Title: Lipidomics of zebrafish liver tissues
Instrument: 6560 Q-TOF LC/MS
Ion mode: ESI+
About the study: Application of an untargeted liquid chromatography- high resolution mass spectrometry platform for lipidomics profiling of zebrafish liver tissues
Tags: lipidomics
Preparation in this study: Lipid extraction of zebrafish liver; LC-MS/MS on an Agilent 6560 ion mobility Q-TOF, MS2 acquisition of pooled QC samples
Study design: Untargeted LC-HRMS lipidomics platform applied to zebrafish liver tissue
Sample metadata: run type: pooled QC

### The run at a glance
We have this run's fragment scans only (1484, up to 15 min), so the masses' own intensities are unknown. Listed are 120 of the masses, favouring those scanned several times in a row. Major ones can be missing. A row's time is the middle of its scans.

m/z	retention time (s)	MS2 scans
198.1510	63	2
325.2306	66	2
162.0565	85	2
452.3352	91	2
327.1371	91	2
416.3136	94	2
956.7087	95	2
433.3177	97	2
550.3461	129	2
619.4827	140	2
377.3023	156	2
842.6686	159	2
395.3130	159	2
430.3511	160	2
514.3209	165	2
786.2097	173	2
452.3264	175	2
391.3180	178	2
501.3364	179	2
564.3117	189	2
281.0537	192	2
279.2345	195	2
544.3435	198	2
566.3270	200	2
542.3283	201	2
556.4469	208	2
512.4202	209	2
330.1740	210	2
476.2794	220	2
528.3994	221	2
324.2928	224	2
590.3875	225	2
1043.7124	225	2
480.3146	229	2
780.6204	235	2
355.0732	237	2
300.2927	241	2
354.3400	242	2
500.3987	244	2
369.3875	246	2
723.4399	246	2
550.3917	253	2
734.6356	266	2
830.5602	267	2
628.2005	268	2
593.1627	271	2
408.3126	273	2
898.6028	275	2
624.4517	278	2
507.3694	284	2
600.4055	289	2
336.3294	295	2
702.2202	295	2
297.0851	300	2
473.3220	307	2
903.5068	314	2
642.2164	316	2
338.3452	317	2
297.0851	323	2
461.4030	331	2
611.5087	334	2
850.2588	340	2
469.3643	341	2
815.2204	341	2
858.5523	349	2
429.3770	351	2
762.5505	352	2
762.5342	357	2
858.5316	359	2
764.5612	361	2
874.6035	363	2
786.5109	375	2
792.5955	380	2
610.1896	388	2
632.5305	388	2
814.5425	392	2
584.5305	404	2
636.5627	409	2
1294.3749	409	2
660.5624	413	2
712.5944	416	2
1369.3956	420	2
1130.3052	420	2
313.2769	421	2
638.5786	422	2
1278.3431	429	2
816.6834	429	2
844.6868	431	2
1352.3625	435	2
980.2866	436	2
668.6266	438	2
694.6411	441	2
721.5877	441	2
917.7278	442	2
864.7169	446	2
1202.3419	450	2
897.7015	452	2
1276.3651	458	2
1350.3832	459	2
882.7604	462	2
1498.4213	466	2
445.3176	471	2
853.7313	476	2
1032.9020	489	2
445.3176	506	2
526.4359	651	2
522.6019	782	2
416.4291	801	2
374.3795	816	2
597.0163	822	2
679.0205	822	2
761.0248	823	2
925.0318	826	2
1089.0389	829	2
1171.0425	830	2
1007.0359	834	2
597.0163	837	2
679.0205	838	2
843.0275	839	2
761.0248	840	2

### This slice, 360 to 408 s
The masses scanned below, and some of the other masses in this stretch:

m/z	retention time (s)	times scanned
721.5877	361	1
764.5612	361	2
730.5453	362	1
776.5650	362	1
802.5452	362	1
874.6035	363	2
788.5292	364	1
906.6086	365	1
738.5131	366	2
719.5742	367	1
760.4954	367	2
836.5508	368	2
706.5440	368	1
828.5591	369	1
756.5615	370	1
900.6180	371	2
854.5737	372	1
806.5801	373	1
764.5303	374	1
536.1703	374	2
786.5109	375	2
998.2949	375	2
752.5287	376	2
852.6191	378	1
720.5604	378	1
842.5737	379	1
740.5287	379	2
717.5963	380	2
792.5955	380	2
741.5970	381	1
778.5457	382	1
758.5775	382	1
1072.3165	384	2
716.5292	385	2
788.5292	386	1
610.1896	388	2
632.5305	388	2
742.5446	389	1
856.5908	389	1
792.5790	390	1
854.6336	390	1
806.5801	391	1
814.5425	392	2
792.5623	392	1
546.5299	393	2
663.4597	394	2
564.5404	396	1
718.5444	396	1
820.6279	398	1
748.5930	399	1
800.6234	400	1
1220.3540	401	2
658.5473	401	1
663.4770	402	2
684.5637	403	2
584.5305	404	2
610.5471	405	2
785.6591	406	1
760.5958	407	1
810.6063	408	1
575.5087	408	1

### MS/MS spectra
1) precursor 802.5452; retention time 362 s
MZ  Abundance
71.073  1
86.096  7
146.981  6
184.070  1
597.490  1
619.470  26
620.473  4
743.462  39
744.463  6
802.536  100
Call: [M+Na]+ of PC 36:5, C44H78NO8P.
Fragment ions:
802.536 precursor
743.462 C41H69NaO8P+ loss of C3H9N
146.981 C2H5NaO4P+
86.096 C5H12N+

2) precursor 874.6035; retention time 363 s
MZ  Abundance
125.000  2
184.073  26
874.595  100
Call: Likely the lipid PC 42:8;O (C50H84NO9P, [M+H]+). This scan alone may not settle the call.
Fragment ions:
874.595 precursor
184.073 C5H15NO4P+
125.000 C2H6O4P+

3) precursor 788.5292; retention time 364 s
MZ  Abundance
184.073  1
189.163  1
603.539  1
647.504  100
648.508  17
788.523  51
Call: Fragments are those of a phosphatidylethanolamine. Mass fits PE 40:8, C45H74NO8P, as [M+H]+. Sum composition; the individual chains are not resolved.

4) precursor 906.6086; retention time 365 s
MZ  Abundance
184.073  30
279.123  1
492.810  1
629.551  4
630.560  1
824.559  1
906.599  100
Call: [M+H]+ of PC 46:12, C54H84NO8P (rule-based lipid annotation). Only the total of carbons and double bonds is known.
Fragment ions:
906.599 precursor
629.551 C41H73O4+
184.073 C5H15NO4P+

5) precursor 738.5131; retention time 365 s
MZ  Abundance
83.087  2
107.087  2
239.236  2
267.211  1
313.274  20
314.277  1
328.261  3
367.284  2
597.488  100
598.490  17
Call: Lipid: PE 36:5 (C41H72NO8P, [M+H]+).
Fragment ions:
597.488 C39H65O4+
313.274 C19H37O3+

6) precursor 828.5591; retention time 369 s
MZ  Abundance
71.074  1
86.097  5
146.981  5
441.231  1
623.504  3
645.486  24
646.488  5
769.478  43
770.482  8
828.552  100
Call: The ion is C46H80NNaO8P+.
Fragment ions:
828.552 precursor
769.478 C43H71NaO8P+ loss of C3H9N
146.981 C2H5NaO4P+
86.097 C5H12N+

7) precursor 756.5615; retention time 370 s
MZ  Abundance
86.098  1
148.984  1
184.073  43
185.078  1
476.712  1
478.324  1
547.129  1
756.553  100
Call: [M+H]+ of PC 34:3, C42H78NO8P (rule-based lipid annotation). Only the total of carbons and double bonds is known.
Fragment ions:
756.553 precursor
184.073 C5H15NO4P+

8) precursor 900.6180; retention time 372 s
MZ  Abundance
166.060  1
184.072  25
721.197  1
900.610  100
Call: A weak lead: PC 44:8;O2, C52H88NO10P, [M+H-H2O]+. This scan alone may not settle the call.
Fragment ions:
900.610 precursor
184.072 C5H15NO4P+

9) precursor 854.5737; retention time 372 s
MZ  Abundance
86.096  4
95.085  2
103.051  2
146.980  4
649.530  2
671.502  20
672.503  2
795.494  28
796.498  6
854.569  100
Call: Ion C48H82NNaO8P+, likely [M+Na]+ of C48H82NO8P; structure open.
Fragment ions:
854.569 precursor
795.494 C45H73NaO8P+ loss of C3H9N
671.502 C45H67O4+
95.085 C7H11+
86.096 C5H12N+

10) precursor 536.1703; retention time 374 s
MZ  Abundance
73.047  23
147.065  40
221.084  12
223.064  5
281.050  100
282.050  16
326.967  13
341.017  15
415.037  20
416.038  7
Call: Reads as siloxane background ion.

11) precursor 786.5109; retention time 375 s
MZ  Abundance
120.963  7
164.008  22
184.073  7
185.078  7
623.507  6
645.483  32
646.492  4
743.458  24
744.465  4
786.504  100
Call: A weak lead: PE 38:6, C43H74NO8P, [M+Na]+.
Fragment ions:
786.504 precursor
743.458 C41H69NaO8P+ loss of C2H5N
646.492 C37H70NNaO4P+
645.483 C41H66NaO4+
185.078 C7H14NaO4+
164.008 C2H8NNaO4P+

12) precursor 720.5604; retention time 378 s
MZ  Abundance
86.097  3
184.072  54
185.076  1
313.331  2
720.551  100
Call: [M+H]+ of PC 31:0, C39H78NO8P.
Fragment ions:
720.551 precursor
184.072 C5H15NO4P+
86.097 C5H12N+

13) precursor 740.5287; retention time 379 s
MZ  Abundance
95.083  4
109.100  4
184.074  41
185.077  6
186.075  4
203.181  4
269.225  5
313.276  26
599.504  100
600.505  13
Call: The ion is C41H75NO8P+.
Fragment ions:
599.504 C39H67O4+
313.276 C22H35N+•
269.225 C20H29+
186.075 C8H12NO4+
184.074 C5H15NO4P+

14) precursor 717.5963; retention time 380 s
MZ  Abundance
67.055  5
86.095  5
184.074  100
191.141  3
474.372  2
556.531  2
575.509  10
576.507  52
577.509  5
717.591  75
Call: Fragments are those of a sphingomyelin. Mass fits SM 35:1;O2, C40H81N2O6P, as [M+H]+. Sum composition; the individual chains are not resolved.

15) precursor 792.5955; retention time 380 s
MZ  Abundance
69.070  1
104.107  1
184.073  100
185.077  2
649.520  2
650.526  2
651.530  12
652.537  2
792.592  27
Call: ether phosphatidylcholine; PC O-38:6; C46H82NO7P; [M+H]+. Sum composition; the individual chains are not resolved.
Fragment ions:
792.592 precursor
651.530 C36H76O7P+
184.073 C5H15NO4P+

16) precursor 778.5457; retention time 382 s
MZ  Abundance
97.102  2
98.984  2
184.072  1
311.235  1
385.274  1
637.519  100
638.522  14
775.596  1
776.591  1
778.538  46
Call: Level 3: PE 39:6 | C44H76NO8P | [M+H]+. Sum composition; the individual chains are not resolved.
Fragment ions:
778.538 precursor
637.519 C42H69O4+

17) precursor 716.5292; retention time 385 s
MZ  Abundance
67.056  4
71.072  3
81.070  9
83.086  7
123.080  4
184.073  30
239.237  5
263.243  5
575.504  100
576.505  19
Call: The ion is C39H75NO8P+.
Fragment ions:
239.237 C16H31O+
184.073 C5H15NO4P+
81.070 C6H9+

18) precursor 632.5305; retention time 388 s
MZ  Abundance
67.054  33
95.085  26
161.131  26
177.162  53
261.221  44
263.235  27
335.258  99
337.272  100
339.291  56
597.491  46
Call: The ion is C39H70NO5+.
Fragment ions:
339.291 C24H37N+•
337.272 C21H37O3+
335.258 C21H35O3+
261.221 C18H29O+
161.131 C12H17+
95.085 C7H11+
67.054 C5H7+

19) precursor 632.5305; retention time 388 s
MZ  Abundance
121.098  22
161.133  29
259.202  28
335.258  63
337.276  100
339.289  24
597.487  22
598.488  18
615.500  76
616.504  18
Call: The ion is C39H70NO5+.

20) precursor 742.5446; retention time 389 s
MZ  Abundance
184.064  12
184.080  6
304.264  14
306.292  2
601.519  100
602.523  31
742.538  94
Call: Level 3: PE 36:3 | C41H76NO8P | [M+H]+.
Fragment ions:
742.538 precursor
601.519 C39H69O4+
304.264 C20H34NO+

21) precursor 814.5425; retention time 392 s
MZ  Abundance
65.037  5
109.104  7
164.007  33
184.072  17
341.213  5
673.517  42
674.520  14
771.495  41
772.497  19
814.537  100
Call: The ion is C45H78NNaO8P+. Class: Glycerophospholipids.
Fragment ions:
814.537 precursor
341.213 C25H27N+•
164.007 C2H8NNaO4P+

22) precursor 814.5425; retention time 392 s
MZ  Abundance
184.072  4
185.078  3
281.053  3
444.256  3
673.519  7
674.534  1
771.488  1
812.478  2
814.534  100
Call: Ion formula probably C45H78NNaO8P+.
Fragment ions:
814.534 precursor
673.519 C41H72NO4P+•
281.053 C11H15NaO5P+
185.078 C7H14NaO4+

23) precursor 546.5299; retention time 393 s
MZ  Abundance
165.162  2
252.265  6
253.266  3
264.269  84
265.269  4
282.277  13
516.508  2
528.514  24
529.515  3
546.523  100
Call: The ion is C36H68NO2+. Another ion of the same compound would help confirm this.
Fragment ions:
546.523 precursor
528.514 C36H66NO+ loss of H2O
264.269 C18H34N+

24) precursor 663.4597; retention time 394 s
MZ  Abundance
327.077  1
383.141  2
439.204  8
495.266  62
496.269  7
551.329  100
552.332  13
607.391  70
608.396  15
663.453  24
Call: [M+H]+, C42H63O4P, CC(C)(C)c1ccc(OP(=O)(Oc2ccc(C(C)(C)C)cc2C(C)(C)C)Oc2ccc(C(C)(C)C)cc2C(C)(C)C)c(C(C)(C)C)c1, Tris(2,4-di-tert-butylphenyl)phosphate [level 2] Stereochemistry is not determined.
Fragment ions:
663.453 precursor
607.391 C38H56O4P+ loss of C4H8
327.077 C18H16O4P+

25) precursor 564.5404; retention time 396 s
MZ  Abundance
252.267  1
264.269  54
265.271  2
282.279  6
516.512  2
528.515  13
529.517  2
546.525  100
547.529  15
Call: The fragments point to ceramide: Cer 18:1;O2/18:1, C36H69NO3, [M+H]+. Double-bond positions are not determined.
Fragment ions:
546.525 C36H68NO2+ loss of H2O
282.279 C18H36NO+
264.269 C18H34N+

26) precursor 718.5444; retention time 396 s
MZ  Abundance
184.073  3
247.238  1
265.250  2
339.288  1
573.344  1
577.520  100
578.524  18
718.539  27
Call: Fragments are those of a phosphatidylethanolamine. Mass fits PE 34:1, C39H76NO8P, as [M+H]+. Sum composition; the individual chains are not resolved.

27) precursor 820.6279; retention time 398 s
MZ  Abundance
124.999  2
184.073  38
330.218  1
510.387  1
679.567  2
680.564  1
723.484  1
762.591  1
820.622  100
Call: Lipid: PC O-40:6 (C48H86NO7P, [M+H]+). Sum composition; the individual chains are not resolved.
Fragment ions:
820.622 precursor
184.073 C5H15NO4P+
124.999 C2H6O4P+

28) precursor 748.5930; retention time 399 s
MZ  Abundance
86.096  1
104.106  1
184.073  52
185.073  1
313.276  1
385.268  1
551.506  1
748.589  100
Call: Lipid: PC 33:0 (C41H82NO8P, [M+H]+). Sum composition; the individual chains are not resolved.
Fragment ions:
748.589 precursor
184.073 C5H15NO4P+

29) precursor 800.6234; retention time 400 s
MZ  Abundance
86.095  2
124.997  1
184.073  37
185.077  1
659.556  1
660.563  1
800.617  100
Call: The ion is C45H87NO8P+.
Fragment ions:
800.617 precursor
184.073 C5H15NO4P+

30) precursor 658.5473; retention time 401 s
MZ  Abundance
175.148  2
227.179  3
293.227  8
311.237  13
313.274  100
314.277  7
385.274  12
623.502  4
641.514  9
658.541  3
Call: Fragments are those of a diacylglycerol. Mass fits DG 16:0_22:6, C41H68O5, as [M+NH4]+. Chain lengths come from the fragments; sn-positions and double-bond positions are open.
Fragment ions:
658.541 precursor
641.514 C41H69O5+ loss of NH3
623.502 C41H67O4+ loss of H2O + NH3
385.274 C25H37O3+
311.237 C22H31O+
293.227 C22H29+

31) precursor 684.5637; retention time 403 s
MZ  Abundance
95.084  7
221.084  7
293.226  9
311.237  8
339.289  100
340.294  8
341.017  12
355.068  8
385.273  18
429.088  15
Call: [M+NH4]+ of DG 18:1_22:6, C43H70O5 (rule-based lipid annotation).
Fragment ions:
385.273 C25H37O3+
339.289 C21H39O3+
311.237 C22H31O+
293.226 C22H29+

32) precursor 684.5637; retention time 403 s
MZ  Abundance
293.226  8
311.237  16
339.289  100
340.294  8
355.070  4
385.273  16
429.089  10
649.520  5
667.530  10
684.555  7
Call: diacylglycerol; DG 18:1_22:6; C43H70O5; [M+NH4]+.
Fragment ions:
684.555 precursor
385.273 C25H37O3+
339.289 C21H39O3+
311.237 C22H31O+
293.226 C22H29+

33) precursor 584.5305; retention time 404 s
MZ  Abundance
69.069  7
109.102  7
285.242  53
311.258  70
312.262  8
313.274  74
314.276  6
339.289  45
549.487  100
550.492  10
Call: Lipid: DG 32:1 (C35H66O5, [M+NH4]+).
Fragment ions:
549.487 C35H65O4+ loss of H2O + NH3
339.289 C21H39O3+
311.258 C19H35O3+
285.242 C17H33O3+
109.102 C8H13+
69.069 C5H9+

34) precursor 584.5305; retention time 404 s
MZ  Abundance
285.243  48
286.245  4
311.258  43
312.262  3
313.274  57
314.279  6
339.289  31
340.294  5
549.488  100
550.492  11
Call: DG 32:1, C35H66O5, [M+NH4]+; diacylglycerol by its class-specific fragments. Sum composition; the individual chains are not resolved.
Fragment ions:
339.289 C21H39O3+
313.274 C19H37O3+
311.258 C19H35O3+
285.243 C17H33O3+

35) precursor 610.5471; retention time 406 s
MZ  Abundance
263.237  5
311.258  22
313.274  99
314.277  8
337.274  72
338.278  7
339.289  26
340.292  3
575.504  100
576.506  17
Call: DG 16:0_18:2, C37H68O5, [M+NH4]+; diacylglycerol by its class-specific fragments. Double-bond positions are not determined.
Fragment ions:
339.289 C21H39O3+
313.274 C19H37O3+
311.258 C19H35O3+
263.237 C18H31O+

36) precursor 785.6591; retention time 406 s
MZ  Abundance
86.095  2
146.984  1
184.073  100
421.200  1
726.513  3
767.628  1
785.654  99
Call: Level 3: SM 40:2;O2 | C45H89N2O6P | [M+H]+. Only the total of carbons and double bonds is known.
Fragment ions:
785.654 precursor
184.073 C5H15NO4P+

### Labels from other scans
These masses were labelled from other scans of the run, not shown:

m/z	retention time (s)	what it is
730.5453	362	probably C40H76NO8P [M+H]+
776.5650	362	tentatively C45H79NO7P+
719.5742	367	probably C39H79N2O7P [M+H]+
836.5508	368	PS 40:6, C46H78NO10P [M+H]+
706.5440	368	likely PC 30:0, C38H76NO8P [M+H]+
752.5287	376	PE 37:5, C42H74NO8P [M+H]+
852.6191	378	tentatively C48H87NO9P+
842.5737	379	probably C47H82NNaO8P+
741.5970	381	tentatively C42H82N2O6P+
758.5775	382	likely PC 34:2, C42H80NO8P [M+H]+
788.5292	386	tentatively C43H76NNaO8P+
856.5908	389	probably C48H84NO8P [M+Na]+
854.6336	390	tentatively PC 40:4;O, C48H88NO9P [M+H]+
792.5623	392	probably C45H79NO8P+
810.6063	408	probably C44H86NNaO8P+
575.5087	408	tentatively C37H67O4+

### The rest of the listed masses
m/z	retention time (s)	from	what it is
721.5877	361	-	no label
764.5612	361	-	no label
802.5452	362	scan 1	PC 36:5, C44H78NO8P [M+Na]+
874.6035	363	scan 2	likely PC 42:8;O, C50H84NO9P [M+H]+
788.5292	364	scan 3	PE 40:8, C45H74NO8P [M+H]+
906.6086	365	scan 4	PC 46:12, C54H84NO8P [M+H]+
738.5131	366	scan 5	PE 36:5, C41H72NO8P [M+H]+
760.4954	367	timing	probably [M+Na]+ of the molecule that gives 738.5131 (PE 36:5)
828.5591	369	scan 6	C46H80NNaO8P+
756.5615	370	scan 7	PC 34:3, C42H78NO8P [M+H]+
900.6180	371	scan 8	tentatively PC 44:8;O2, C52H88NO10P [M+H-H2O]+
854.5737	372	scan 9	probably C48H82NO8P [M+Na]+
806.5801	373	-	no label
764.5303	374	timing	probably [M+H]+ of the molecule that gives 786.5109 (tentatively PE 38:6)
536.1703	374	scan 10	probably a siloxane background ion
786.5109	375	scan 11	tentatively PE 38:6, C43H74NO8P [M+Na]+
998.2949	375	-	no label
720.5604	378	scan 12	PC 31:0, C39H78NO8P [M+H]+
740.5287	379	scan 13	C41H75NO8P+
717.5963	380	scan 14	SM 35:1;O2, C40H81N2O6P [M+H]+
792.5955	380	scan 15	PC O-38:6, C46H82NO7P [M+H]+
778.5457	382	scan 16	PE 39:6, C44H76NO8P [M+H]+
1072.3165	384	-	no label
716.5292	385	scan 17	C39H75NO8P+
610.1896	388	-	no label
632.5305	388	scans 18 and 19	C39H70NO5+
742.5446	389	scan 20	PE 36:3, C41H76NO8P [M+H]+
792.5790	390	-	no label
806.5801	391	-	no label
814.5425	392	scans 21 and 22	C45H78NNaO8P+
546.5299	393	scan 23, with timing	probably [M+H-H2O]+ of the molecule that gives 564.5404 (Cer 18:1;O2/18:1)
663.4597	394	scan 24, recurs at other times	putatively Tris(2,4-di-tert-butylphenyl)phosphate, C42H63O4P [M+H]+, usually a lab contaminant (perhaps background, or a peak's tail)
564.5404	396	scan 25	Cer 18:1;O2/18:1, C36H69NO3 [M+H]+
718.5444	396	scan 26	PE 34:1, C39H76NO8P [M+H]+
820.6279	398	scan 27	PC O-40:6, C48H86NO7P [M+H]+
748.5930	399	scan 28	PC 33:0, C41H82NO8P [M+H]+
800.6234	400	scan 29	C45H87NO8P+
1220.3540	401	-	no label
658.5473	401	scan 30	DG 16:0_22:6, C41H68O5 [M+NH4]+
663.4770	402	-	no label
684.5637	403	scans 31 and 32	DG 18:1_22:6, C43H70O5 [M+NH4]+
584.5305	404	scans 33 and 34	DG 32:1, C35H66O5 [M+NH4]+
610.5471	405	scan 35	DG 16:0_18:2, C37H68O5 [M+NH4]+
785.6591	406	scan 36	SM 40:2;O2, C45H89N2O6P [M+H]+
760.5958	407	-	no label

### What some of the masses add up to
- At 366 s, 2 masses probably come from one molecule, PE 36:5 (C41H72NO8P): 738.5131 [M+H]+ and 760.4954 [M+Na]+.
- At 375 s, 2 masses probably come from one molecule, tentatively PE 38:6 (C43H74NO8P): 786.5109 [M+Na]+ and 764.5303 [M+H]+.
- At 396 s, 2 masses probably come from one molecule, Cer 18:1;O2/18:1 (C36H69NO3): 564.5404 [M+H]+ and 546.5299 [M+H-H2O]+.